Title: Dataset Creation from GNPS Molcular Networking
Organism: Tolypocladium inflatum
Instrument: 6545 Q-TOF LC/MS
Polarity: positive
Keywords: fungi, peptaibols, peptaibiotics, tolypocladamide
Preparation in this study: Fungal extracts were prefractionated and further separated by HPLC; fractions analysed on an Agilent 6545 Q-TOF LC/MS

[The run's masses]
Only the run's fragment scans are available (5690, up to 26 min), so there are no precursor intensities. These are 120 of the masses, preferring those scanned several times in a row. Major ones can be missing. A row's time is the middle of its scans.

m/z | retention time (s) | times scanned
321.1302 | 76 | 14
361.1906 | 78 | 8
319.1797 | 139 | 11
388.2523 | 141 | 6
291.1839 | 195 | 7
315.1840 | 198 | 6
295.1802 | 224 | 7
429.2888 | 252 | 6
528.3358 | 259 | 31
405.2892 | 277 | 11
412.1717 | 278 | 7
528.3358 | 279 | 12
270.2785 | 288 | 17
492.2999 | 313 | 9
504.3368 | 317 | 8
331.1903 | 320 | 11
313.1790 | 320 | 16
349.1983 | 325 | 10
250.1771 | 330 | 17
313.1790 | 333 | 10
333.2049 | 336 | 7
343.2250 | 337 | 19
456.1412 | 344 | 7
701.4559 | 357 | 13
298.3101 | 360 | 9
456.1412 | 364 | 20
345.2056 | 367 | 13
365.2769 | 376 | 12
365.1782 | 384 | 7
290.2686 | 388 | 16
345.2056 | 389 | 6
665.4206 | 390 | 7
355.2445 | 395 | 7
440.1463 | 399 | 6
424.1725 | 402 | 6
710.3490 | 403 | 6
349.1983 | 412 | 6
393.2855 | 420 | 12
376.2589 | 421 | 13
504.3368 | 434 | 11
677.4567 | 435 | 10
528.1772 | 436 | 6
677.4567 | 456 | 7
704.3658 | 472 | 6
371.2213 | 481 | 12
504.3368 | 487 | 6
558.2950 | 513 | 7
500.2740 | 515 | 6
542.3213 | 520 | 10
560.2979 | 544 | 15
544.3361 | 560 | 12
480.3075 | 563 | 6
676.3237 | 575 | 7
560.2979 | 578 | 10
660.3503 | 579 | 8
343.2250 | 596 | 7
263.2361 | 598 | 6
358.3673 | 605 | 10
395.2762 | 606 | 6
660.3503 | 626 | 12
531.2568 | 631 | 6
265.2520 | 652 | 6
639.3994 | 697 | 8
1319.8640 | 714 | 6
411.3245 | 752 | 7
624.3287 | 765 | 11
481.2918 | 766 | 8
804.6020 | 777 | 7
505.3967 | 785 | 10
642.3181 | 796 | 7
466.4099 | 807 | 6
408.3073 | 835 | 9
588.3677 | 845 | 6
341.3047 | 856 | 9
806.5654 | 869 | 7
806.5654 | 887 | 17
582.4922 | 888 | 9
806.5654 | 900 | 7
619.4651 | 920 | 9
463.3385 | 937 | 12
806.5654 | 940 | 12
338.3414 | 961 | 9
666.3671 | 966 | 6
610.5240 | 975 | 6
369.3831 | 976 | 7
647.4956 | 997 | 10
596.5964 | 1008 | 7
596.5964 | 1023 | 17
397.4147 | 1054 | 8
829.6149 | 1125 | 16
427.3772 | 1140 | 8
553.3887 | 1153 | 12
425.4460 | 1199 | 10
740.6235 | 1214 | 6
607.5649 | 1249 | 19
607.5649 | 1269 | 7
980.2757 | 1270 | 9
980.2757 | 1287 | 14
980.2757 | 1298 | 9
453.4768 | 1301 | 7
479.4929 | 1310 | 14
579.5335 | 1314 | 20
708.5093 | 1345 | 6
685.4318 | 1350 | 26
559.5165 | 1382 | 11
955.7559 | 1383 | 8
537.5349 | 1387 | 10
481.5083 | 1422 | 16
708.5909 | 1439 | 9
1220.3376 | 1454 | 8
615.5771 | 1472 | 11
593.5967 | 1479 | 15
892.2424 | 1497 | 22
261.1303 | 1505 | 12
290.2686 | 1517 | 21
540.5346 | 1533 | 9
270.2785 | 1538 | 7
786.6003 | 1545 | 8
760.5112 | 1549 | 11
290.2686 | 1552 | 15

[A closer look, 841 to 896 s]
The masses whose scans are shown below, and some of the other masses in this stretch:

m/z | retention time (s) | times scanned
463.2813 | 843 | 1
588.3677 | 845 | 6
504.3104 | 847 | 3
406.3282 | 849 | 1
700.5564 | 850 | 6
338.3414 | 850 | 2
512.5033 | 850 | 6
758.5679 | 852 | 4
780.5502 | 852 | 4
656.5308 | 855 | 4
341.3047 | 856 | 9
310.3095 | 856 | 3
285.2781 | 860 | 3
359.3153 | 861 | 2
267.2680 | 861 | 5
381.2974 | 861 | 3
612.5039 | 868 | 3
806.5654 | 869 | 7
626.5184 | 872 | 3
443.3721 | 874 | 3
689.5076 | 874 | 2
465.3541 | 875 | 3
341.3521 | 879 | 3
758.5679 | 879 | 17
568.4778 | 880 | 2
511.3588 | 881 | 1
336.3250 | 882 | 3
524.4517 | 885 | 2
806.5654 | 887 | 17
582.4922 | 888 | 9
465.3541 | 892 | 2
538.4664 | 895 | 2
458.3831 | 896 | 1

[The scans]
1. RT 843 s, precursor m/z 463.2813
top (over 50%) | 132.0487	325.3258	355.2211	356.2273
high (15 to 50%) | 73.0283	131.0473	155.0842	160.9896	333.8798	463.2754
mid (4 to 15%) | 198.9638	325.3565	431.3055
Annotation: Ion formula probably C28H40NaO4+. A better scan would help confirm this. Some main peaks are unassigned, so the spectrum may be mixed.

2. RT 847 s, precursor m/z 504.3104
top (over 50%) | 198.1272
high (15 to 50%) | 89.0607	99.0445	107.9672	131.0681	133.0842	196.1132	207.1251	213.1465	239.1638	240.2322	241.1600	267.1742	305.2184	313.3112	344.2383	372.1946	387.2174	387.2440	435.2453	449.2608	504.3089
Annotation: Ion formula probably C32H42NO4+. A better scan would help confirm this.
Possible structures for C32H41NO4 [M+H]+ (probability): Sulpinine A, C=CC(C)(C)c1ccc2c3c([nH]c2c1)C1(C)C(CCC2(O)C45OC4C(O)C(C(=C)C)OC5CCC12C)C3, p=0.10; something else, p=0.90

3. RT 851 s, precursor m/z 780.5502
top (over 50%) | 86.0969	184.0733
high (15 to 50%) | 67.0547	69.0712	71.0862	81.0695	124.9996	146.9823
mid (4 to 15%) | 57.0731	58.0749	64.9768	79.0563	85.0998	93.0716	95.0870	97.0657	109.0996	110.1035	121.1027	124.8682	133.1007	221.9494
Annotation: The ion is C42H80NNaO8P+. Likely class: Glycerophospholipids. This ion alone may not settle the call.

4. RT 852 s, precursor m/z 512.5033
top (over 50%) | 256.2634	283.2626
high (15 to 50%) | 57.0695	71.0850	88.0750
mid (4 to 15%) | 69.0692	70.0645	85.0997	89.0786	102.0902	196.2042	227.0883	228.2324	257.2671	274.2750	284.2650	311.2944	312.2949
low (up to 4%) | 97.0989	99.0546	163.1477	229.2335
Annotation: The ion is C32H66NO3+.

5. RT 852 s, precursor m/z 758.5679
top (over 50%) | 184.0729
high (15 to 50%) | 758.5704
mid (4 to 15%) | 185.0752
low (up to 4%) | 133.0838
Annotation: Lipid: PC 34:2 (C42H80NO8P, [M+H]+).

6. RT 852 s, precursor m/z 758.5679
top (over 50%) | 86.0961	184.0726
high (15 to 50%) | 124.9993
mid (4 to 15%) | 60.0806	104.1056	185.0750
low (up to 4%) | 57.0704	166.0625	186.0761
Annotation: Lipid: PC 34:2 (C42H80NO8P, [M+H]+).

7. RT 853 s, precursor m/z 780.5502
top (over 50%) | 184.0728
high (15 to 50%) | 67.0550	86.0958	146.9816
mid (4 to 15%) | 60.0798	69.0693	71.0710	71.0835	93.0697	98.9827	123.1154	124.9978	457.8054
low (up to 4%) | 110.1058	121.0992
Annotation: The ion is C42H80NNaO8P+. Likely class: Glycerophospholipids. This ion alone may not settle the call.

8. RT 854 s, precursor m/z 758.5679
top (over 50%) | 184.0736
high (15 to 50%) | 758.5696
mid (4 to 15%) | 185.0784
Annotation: PC 34:2, C42H80NO8P, [M+H]+; phosphatidylcholine by its class-specific fragments.

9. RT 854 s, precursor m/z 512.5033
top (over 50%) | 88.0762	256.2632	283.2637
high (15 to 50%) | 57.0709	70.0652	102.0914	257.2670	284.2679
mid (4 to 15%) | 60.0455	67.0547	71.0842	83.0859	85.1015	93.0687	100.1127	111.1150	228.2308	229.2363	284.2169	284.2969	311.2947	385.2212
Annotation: The ion is C32H66NO3+. Likely class: Fatty Acyls.

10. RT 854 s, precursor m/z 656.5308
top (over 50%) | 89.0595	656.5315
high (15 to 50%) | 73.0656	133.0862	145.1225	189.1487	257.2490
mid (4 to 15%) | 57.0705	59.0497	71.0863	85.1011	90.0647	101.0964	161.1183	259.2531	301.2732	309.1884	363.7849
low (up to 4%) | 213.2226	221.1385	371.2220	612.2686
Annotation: C34H74NO10+; most likely C34H70O10 as [M+NH4]+. No structure assigned. Likely class: Organooxygen compounds.

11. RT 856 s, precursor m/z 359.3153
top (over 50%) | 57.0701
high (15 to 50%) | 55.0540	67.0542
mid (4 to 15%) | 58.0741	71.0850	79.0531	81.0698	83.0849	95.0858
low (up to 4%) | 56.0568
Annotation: C21H42O4, [M+H]+: MG 18:0 or an isomer (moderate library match). Branching and the place of the chain on the backbone are not determined. (monoacylglycerol)

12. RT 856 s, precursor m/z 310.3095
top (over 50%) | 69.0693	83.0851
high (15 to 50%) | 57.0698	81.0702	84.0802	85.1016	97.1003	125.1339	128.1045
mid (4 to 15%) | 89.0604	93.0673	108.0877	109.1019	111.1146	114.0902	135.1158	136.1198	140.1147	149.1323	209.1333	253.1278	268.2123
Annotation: C20H40NO+; most likely C20H39NO as [M+H]+. No structure assigned.

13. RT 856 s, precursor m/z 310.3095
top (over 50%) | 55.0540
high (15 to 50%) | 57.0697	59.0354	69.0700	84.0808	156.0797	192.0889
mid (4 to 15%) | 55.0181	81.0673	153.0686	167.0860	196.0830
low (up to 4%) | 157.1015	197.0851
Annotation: The ion is C20H40NO+.

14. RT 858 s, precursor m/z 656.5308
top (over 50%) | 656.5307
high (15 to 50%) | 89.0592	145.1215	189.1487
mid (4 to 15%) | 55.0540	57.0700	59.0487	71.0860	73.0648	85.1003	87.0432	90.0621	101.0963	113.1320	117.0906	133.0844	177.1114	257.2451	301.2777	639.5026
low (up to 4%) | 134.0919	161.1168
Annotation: The ion is C34H74NO10+. Likely class: Organooxygen compounds.

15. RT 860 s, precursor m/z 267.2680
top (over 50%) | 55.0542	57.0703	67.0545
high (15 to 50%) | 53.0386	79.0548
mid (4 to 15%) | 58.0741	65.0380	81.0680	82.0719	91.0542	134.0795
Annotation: The ion is C18H35O+.

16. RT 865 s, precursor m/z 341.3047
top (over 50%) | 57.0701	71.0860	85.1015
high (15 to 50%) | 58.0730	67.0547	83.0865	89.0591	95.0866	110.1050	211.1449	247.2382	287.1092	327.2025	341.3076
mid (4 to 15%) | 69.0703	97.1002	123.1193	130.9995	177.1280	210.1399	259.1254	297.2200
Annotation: The ion is C21H41O3+.

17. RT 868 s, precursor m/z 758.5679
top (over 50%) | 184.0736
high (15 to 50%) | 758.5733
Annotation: PC 34:2, C42H80NO8P, [M+H]+; phosphatidylcholine by its class-specific fragments. Sum composition; the individual chains are not resolved.

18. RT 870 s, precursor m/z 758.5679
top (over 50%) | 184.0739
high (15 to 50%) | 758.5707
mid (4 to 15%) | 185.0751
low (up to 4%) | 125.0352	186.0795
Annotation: Fragments are those of a phosphatidylcholine. Mass fits PC 34:2, C42H80NO8P, as [M+H]+.

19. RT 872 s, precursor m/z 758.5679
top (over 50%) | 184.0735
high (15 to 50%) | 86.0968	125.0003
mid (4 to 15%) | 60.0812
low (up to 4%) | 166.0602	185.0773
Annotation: phosphatidylcholine; PC 34:2; C42H80NO8P; [M+H]+.

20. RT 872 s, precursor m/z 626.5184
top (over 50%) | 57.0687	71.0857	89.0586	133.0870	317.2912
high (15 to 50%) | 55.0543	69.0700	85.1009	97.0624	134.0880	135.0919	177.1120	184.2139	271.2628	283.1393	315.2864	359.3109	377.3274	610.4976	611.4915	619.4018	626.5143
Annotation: C33H72NO9+; most likely C33H68O9 as [M+NH4]+. No structure assigned.

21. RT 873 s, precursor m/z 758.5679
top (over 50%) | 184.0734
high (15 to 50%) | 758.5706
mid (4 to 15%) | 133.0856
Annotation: [M+H]+ of PC 34:2, C42H80NO8P (rule-based lipid annotation).

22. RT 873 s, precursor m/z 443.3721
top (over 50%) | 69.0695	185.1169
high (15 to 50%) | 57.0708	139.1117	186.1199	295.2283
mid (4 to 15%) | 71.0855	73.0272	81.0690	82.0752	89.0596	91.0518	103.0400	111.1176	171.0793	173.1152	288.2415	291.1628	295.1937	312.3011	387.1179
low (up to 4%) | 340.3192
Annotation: Ion formula probably C26H51O5+.

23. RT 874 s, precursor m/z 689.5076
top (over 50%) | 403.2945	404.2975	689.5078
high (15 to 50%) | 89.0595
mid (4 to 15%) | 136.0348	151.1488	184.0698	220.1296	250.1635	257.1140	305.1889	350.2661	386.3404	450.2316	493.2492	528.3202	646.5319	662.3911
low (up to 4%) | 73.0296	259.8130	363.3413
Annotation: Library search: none. No confident formula. Small ions: 151.1488 C11H19+, 89.0595 C4H9O2+. Often a marker: 89.0595 (polyethylene glycol unit); isomers are possible.

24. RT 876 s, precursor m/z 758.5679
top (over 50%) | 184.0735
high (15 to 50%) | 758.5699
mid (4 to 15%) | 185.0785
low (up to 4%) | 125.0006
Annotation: Fragments are those of a phosphatidylcholine. Mass fits PC 34:2, C42H80NO8P, as [M+H]+. Only the total of carbons and double bonds is known.

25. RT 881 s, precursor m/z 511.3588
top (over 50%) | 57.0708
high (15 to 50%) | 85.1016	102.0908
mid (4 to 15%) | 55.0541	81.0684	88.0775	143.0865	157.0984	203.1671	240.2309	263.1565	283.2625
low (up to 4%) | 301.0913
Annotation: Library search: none. No confident formula. Small ions: 85.1016 C6H13+, 55.0541 C4H7+.

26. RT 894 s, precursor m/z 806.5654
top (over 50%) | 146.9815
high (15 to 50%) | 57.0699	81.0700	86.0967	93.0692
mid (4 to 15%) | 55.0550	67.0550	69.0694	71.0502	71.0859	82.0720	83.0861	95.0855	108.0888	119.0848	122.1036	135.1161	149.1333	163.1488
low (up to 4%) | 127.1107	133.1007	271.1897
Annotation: C44H82NNaO8P+; most likely C44H82NO8P as [M+Na]+. No structure assigned. Likely class: Glycerophospholipids.

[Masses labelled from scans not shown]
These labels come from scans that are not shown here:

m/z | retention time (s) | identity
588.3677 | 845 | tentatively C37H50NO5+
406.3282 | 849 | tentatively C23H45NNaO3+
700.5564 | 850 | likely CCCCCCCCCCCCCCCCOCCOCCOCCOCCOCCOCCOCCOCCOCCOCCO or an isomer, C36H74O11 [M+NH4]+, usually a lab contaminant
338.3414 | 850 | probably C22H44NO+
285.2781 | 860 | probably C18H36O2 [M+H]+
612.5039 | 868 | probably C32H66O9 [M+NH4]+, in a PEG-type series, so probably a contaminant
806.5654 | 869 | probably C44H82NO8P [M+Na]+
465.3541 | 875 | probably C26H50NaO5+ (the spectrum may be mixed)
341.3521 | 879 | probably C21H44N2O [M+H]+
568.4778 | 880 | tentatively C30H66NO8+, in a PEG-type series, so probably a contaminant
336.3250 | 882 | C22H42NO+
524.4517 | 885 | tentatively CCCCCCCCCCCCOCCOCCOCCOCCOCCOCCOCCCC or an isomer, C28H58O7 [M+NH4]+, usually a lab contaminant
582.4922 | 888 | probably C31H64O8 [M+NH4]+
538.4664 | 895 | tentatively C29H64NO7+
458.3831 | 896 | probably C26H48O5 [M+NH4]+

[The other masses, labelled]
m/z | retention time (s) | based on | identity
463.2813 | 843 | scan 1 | tentatively C28H40NaO4+ (the spectrum may be mixed)
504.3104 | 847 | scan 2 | tentatively C32H42NO4+
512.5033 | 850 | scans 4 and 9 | C32H66NO3+
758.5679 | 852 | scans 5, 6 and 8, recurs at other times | PC 34:2, C42H80NO8P [M+H]+ (perhaps background, or a peak's tail)
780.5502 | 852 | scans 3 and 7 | probably C42H80NNaO8P+
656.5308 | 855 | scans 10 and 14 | probably C34H70O10 [M+NH4]+, in a PEG-type series, so probably a contaminant
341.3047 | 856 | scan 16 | C21H41O3+
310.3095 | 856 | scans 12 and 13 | probably C20H39NO [M+H]+
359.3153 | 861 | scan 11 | tentatively MG 18:0 or an isomer, C21H42O4 [M+H]+
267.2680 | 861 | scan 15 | C18H35O+
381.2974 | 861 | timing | probably [M+Na]+ of the molecule that gives 359.3153 (tentatively MG 18:0 or an isomer)
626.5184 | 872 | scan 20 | probably C33H68O9 [M+NH4]+
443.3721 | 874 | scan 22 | tentatively C26H51O5+
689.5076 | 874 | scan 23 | unknown
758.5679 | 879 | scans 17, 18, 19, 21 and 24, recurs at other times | PC 34:2, C42H80NO8P [M+H]+ (perhaps background, or a peak's tail)
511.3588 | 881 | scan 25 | unknown
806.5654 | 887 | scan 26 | probably C44H82NO8P [M+Na]+
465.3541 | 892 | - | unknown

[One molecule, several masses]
- At 861 s, 2 masses probably come from one molecule, tentatively MG 18:0 or an isomer (C21H42O4): 359.3153 [M+H]+ and 381.2974 [M+Na]+.